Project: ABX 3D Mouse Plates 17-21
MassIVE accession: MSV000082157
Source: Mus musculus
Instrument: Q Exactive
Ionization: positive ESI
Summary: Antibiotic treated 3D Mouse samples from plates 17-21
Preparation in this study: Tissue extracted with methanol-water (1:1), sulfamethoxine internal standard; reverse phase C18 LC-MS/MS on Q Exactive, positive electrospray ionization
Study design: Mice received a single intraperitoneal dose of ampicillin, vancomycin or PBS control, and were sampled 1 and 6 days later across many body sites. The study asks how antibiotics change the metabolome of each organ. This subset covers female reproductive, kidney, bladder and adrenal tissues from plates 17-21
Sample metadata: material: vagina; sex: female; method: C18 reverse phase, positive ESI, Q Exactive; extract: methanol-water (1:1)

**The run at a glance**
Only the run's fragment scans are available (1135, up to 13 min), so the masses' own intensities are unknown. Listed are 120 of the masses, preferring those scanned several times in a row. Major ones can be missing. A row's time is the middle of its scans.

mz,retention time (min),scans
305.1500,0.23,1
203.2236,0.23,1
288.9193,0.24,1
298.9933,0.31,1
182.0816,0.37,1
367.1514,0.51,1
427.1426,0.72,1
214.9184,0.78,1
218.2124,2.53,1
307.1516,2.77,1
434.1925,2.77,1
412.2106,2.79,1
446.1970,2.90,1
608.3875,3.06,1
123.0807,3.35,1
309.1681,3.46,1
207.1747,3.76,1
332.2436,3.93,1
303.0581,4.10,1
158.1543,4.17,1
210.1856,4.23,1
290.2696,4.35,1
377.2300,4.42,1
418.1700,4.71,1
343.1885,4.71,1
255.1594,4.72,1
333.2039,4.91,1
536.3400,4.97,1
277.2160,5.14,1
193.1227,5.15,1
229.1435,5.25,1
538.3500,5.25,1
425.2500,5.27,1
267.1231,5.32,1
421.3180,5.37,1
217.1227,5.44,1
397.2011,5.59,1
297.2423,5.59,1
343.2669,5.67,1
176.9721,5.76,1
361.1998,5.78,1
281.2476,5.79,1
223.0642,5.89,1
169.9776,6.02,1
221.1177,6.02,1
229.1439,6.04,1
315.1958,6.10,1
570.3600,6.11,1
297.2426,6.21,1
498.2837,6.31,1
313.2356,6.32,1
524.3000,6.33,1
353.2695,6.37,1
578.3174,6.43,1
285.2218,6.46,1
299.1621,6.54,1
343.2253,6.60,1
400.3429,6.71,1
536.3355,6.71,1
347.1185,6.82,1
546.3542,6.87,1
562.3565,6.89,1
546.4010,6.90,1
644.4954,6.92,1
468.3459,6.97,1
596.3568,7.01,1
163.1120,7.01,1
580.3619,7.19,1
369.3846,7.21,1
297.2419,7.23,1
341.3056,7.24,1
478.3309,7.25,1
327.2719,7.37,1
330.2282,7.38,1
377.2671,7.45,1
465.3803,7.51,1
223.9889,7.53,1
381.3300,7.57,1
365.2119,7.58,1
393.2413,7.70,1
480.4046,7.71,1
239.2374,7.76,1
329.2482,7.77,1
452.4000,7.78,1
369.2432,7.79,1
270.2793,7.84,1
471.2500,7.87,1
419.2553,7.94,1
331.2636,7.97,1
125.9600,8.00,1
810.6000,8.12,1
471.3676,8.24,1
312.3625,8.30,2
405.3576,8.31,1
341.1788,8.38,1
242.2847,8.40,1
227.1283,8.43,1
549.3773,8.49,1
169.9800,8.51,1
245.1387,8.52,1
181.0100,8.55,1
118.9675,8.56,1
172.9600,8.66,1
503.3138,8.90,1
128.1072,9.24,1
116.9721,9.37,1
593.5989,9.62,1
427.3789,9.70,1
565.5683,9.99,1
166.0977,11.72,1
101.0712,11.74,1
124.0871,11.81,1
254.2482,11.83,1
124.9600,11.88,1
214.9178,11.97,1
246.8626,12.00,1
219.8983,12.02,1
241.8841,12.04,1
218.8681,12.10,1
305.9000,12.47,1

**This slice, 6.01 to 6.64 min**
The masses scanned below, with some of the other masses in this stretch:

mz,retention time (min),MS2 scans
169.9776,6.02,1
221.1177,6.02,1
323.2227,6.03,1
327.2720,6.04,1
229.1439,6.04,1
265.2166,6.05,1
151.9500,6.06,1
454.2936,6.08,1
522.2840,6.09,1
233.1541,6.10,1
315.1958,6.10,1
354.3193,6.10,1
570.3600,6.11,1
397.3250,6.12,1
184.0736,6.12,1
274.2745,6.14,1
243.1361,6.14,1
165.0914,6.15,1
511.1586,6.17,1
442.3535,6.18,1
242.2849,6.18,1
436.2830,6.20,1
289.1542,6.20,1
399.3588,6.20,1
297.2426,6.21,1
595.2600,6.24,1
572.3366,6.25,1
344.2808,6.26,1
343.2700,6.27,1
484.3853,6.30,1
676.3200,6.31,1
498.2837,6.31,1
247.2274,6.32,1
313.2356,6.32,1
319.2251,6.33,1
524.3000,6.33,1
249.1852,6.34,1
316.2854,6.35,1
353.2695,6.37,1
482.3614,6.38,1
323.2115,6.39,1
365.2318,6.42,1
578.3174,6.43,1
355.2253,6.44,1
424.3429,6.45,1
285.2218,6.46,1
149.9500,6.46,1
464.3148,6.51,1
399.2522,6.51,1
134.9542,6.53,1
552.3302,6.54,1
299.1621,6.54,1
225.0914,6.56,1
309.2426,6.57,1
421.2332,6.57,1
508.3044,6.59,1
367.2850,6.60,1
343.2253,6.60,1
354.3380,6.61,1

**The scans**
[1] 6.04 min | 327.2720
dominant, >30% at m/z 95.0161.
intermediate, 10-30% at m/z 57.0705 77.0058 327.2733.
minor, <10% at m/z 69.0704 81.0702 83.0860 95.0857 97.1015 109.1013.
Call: By mass alone: 109.1013 C8H13+, 97.1015 C7H13+, 95.0857 C7H11+, 83.0860 C6H11+, 81.0702 C6H9+, 69.0704 C5H9+, 57.0705 C4H9+.

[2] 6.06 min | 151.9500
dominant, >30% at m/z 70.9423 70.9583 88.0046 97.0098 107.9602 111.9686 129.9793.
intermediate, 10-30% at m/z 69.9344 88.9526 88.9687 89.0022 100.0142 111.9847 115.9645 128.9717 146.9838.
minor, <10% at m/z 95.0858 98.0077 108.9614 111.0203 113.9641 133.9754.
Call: Neutral losses: CO2 to 107.9602.

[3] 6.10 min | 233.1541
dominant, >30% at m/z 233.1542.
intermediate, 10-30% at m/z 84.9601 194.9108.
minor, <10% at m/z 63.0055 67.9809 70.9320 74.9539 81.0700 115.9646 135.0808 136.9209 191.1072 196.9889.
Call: Best ion formula, uncertain: C15H21O2+. May be an in-source fragment.

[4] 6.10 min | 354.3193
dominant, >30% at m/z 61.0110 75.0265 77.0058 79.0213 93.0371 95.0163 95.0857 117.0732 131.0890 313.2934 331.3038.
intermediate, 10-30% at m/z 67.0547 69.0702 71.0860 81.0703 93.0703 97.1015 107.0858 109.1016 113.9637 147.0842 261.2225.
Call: By mass alone: 109.1016 C8H13+, 107.0858 C8H11+, 97.1015 C7H13+, 95.0857 C7H11+, 93.0703 C7H9+, 81.0703 C6H9+, 71.0860 C5H11+, 69.0702 C5H9+, 67.0547 C5H7+.

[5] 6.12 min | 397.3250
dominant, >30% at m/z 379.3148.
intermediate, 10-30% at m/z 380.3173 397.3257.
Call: Neutral losses: H2O to 379.3148. Tentative formulas, best first: C23H45N2OS+, score 0.24.

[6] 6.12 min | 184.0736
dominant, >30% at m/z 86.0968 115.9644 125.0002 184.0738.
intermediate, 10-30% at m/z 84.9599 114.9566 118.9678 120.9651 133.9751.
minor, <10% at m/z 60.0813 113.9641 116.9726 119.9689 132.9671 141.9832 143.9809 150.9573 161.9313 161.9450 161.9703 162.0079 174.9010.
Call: Ion formula C5H15NO4P+; adduct and structure open.

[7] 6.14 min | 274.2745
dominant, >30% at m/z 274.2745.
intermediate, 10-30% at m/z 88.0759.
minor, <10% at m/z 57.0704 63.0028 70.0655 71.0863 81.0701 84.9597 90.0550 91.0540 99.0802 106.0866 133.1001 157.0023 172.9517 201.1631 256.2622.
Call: Likely formula C16H35NO2 ([M+H]+, ion C16H36NO2+).
Chance of each structure:
- Lauryldiethanolamine, CCCCCCCCCCCCN(CCO)CCO as [M+H]+: 0.34
- Palmitic acid, CCCCCCCCCCCCCCCC(=O)O as [M+NH4]+: 0.30
- Methyl pentadecanoate, CCCCCCCCCCCCCCC(=O)OC as [M+NH4]+: 0.04
- other: 0.32
Assigned peaks:
- 57.0704: C4H9+
- 70.0655: C4H8N+
- 71.0863: C5H11+
- 81.0701: C6H9+
- 88.0759: C4H10NO+
- 90.0550: C3H8NO2+
- 99.0802: C6H11O+
- 106.0866: C4H12NO2+
- 274.2745: C16H36NO2+ precursor

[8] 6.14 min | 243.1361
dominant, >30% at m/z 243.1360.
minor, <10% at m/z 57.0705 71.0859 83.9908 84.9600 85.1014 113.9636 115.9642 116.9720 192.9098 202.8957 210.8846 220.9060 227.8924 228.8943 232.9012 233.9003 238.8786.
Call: Ion formula C14H20NaO2+; adduct and structure open. This ion alone may not settle the call.

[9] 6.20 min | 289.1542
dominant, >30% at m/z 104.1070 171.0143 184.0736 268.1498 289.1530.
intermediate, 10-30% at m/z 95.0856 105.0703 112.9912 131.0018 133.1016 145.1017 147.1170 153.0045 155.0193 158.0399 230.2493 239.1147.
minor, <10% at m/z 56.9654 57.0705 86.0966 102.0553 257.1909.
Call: By mass alone: 147.1170 C11H15+, 145.1017 C11H13+, 133.1016 C10H13+, 105.0703 C8H9+, 104.1070 C5H14NO+, 102.0553 C4H8NO2+, 95.0856 C7H11+, 86.0966 C5H12N+, 57.0705 C4H9+. Often a marker: 104.1070 (choline); isomers are possible.

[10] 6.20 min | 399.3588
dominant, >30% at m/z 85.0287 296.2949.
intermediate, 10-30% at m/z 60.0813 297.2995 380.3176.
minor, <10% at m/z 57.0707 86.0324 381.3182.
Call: [M+H]+ of C23H46N2O3; probably pendecamaine, CCCCCCCCCCCCCCCC(=O)NCCC[N+](C)(C)CC(=O)[O-] or a near isomer. Class: Carboxylic acids and derivatives.
Assigned peaks:
- 57.0707: C4H9+
- 60.0813: C3H10N+
- 85.0287: C4H5O2+
- 296.2949: C19H38NO+

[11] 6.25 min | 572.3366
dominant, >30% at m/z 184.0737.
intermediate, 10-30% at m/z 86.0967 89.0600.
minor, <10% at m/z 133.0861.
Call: By mass alone: 133.0861 C6H13O3+, 89.0600 C4H9O2+, 86.0967 C5H12N+.

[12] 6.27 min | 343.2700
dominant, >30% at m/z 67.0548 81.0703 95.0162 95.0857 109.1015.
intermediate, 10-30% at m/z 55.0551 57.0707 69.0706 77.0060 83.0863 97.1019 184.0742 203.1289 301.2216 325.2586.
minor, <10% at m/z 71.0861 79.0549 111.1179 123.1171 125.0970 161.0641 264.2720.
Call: Neutral losses: H2O to 325.2586. By mass alone: 125.0970 C8H13O+, 123.1171 C9H15+, 111.1179 C8H15+, 109.1015 C8H13+, 97.1019 C7H13+, 95.0857 C7H11+, 83.0863 C6H11+, 81.0703 C6H9+, 79.0549 C6H7+, 71.0861 C5H11+, 69.0706 C5H9+, 67.0548 C5H7+, 57.0707 C4H9+, 55.0551 C4H7+. Tentative formulas, best first: C17H35N4O3+, score 0.09.

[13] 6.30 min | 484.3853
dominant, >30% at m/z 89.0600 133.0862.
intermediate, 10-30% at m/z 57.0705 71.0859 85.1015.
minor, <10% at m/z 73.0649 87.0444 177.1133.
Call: Tentatively CCCCCCCCCCOCCOCCOCCOCCOCCOCCOCCO or a related isomer (C24H50O8, [M+NH4]+). Class: Organooxygen compounds.
Assigned peaks:
- 57.0705: C4H9+
- 71.0859: C5H11+
- 73.0649: C4H9O+
- 85.1015: C6H13+
- 87.0444: C4H7O2+
- 89.0600: C4H9O2+
- 133.0862: C6H13O3+
- 177.1133: C8H17O4+

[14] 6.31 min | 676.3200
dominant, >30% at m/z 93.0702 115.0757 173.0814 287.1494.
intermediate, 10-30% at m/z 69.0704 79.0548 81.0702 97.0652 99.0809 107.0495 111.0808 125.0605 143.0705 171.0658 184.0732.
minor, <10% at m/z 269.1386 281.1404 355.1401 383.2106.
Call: Tentative formulas, best first: C31H50NO15+, score 0.56. The first would be C31H46O15 as [M+NH4]+. Under C31H50NO15+: assigned product ions: 355.1401 C17H23O8+, 287.1494 C14H23O6+, 269.1386 C14H21O5+, 173.0814 C8H13O4+, 171.0658 C8H11O4+, 143.0705 C7H11O3+, 125.0605 C7H9O2+, 115.0757 C6H11O2+, 111.0808 C7H11O+, 107.0495 C7H7O+, 99.0809 C6H11O+, 97.0652 C6H9O+, 93.0702 C7H9+, 81.0702 C6H9+, 79.0548 C6H7+, 69.0704 C5H9+.

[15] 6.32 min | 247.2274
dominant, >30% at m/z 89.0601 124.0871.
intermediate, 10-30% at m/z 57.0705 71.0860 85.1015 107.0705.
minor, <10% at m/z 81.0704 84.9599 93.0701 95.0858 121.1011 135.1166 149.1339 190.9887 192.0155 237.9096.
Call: Ion formula C14H31O3+; adduct and structure open.

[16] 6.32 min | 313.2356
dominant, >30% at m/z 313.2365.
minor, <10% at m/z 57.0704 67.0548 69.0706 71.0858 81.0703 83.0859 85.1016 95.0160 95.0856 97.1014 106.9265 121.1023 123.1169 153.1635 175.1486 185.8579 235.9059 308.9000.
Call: By mass alone: 153.1635 C11H21+, 123.1169 C9H15+, 97.1014 C7H13+, 95.0856 C7H11+, 85.1016 C6H13+, 83.0859 C6H11+, 81.0703 C6H9+, 71.0858 C5H11+, 69.0706 C5H9+, 67.0548 C5H7+, 57.0704 C4H9+. Tentative formulas, best first: C16H34NaO4+, score 0.10.

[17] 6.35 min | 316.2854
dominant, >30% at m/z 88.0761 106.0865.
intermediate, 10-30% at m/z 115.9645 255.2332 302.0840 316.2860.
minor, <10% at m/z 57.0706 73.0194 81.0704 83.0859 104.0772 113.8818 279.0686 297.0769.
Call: Tentatively N,N-bis(2-hydroxyethyl)tetradecanamide, CCCCCCCCCCCCCC(=O)N(CCO)CCO or a related isomer (C18H37NO3, [M+H]+). Class: Fatty Acyls.
Assigned peaks:
- 57.0706: C4H9+
- 81.0704: C6H9+
- 83.0859: C6H11+
- 88.0761: C4H10NO+
- 106.0865: C4H12NO2+
- 255.2332: C16H31O2+
- 316.2860: C18H38NO3+ precursor

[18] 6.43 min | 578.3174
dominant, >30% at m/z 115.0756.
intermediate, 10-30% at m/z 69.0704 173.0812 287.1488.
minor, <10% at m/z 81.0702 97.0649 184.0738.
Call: Tentative formulas, best first: C27H48NO12+, score 0.82. Under C27H48NO12+: peaks explained: 287.1488 C14H23O6+, 173.0812 C8H13O4+, 115.0756 C6H11O2+, 97.0649 C6H9O+, 81.0702 C6H9+, 69.0704 C5H9+.

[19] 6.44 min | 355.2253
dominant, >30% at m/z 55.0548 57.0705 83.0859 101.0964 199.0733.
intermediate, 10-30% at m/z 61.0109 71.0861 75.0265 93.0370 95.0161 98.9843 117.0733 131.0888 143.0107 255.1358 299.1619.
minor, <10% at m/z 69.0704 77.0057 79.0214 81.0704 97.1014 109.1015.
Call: Likely formula C16H35O6P ([M+H]+, ion C16H36O6P+).
Chance of each structure for C16H35O6P [M+H]+:
- CCCCOCCOP(=O)(OCCCC)OCCOCCCC (in silico): 0.21
- other: 0.79
Assigned peaks:
- 55.0548: C4H7+
- 57.0705: C4H9+
- 69.0704: C5H9+
- 71.0861: C5H11+
- 81.0704: C6H9+
- 83.0859: C6H11+
- 97.1014: C7H13+
- 98.9843: H4O4P+
- 101.0964: C6H13O+
- 109.1015: C8H13+
- 143.0107: C2H8O5P+
- 199.0733: C6H16O5P+
- 255.1358: C10H24O5P+
- 299.1619: C12H28O6P+

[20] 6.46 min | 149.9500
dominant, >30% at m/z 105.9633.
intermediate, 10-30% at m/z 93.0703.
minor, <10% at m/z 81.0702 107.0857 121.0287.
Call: Likely inorganic or metal-containing ion.

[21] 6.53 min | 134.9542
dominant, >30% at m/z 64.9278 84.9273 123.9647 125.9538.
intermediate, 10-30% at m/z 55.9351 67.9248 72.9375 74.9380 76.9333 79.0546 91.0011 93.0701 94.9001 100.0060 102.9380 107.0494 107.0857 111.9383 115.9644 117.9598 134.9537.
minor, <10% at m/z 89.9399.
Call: Likely inorganic or metal-containing ion.

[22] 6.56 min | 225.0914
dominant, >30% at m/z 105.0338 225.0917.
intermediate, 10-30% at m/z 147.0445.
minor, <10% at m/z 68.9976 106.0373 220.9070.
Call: [M+H]+ of C15H12O2, probably Dibenzoylmethane, O=C(CC(=O)c1ccccc1)c1ccccc1.
Chance of each structure for C15H12O2 [M+H]+:
- Dibenzoylmethane, O=C(CC(=O)c1ccccc1)c1ccccc1: 0.75
- other: 0.25
Assigned peaks:
- 68.9976: C3HO2+
- 105.0338: C7H5O+ benzoyl
- 147.0445: C9H7O2+ from *C(=O)CC(=O)c1ccccc1
- 225.0917: C15H13O2+ precursor

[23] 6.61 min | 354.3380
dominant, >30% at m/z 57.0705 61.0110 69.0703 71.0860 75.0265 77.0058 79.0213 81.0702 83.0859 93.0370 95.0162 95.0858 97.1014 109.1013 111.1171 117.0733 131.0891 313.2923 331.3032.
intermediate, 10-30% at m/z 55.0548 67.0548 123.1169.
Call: Best ion formula, uncertain: C22H44NO2+.
Assigned peaks:
- 55.0548: C4H7+
- 57.0705: C4H9+
- 67.0548: C5H7+
- 69.0703: C5H9+
- 71.0860: C5H11+
- 81.0702: C6H9+
- 83.0859: C6H11+
- 95.0858: C7H11+
- 97.1014: C7H13+
- 109.1013: C8H13+
- 111.1171: C8H15+
- 123.1169: C9H15+

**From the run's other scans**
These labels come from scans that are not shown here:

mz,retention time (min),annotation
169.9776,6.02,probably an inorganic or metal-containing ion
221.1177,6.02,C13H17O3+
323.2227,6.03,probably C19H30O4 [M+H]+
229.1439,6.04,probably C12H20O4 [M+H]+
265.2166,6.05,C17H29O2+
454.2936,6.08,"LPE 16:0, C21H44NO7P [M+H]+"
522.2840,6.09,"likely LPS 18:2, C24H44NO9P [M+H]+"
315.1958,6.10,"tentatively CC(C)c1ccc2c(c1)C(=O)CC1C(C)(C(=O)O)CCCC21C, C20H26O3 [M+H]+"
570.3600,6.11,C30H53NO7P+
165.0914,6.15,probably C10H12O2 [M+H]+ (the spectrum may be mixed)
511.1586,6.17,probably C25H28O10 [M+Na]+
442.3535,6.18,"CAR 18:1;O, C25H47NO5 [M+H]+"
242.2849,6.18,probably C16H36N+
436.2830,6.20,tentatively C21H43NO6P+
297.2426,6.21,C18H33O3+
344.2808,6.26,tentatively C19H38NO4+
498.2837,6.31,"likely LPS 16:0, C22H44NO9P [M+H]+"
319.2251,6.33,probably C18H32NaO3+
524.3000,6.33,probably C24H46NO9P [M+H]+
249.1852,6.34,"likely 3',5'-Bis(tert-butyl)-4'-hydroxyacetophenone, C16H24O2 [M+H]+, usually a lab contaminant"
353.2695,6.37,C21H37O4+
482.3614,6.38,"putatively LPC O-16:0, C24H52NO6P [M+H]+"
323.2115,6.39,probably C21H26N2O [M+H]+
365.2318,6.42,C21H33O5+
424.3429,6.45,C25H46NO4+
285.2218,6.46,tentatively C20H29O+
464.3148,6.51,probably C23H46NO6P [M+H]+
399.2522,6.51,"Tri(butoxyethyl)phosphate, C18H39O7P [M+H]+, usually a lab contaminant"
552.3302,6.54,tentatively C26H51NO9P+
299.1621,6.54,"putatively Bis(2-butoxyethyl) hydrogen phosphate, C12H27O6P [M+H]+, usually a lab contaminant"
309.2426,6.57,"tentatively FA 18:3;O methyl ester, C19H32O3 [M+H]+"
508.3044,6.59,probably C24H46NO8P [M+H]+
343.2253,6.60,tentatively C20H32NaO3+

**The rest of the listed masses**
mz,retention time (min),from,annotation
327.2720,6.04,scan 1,no label
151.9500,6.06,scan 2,no label
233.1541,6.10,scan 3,tentatively C15H21O2+
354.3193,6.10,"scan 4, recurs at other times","no label (perhaps background, or a peak's tail)"
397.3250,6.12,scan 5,no label
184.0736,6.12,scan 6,probably C5H15NO4P+
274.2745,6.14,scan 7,probably C16H35NO2 [M+H]+
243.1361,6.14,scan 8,probably C14H20NaO2+
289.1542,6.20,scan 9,no label
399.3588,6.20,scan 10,"likely pendecamaine or an isomer, C23H46N2O3 [M+H]+, usually a lab contaminant"
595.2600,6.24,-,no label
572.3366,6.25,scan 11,no label
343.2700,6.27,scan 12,no label
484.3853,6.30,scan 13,"tentatively CCCCCCCCCCOCCOCCOCCOCCOCCOCCOCCO or an isomer, C24H50O8 [M+NH4]+, usually a lab contaminant"
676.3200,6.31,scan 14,no label
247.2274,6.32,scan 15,probably C14H31O3+
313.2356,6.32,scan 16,no label
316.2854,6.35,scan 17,"tentatively N,N-bis(2-hydroxyethyl)tetradecanamide or an isomer, C18H37NO3 [M+H]+, usually a lab contaminant"
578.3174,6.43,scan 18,no label
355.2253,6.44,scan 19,probably C16H35O6P [M+H]+
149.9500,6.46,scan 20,probably an inorganic or metal-containing ion
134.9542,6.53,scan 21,probably an inorganic or metal-containing ion
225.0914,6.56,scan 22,"likely Dibenzoylmethane, C15H12O2 [M+H]+"
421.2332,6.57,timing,"probably [M+Na]+ of the molecule that gives 399.2522 (Tri(butoxyethyl)phosphate), usually a lab contaminant"
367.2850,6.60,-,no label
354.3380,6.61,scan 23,tentatively C22H44NO2+

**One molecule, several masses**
- At 6.51 min, 2 masses probably come from one molecule, Tri(butoxyethyl)phosphate (C18H39O7P), usually a lab contaminant: 399.2522 [M+H]+ and 421.2332 [M+Na]+.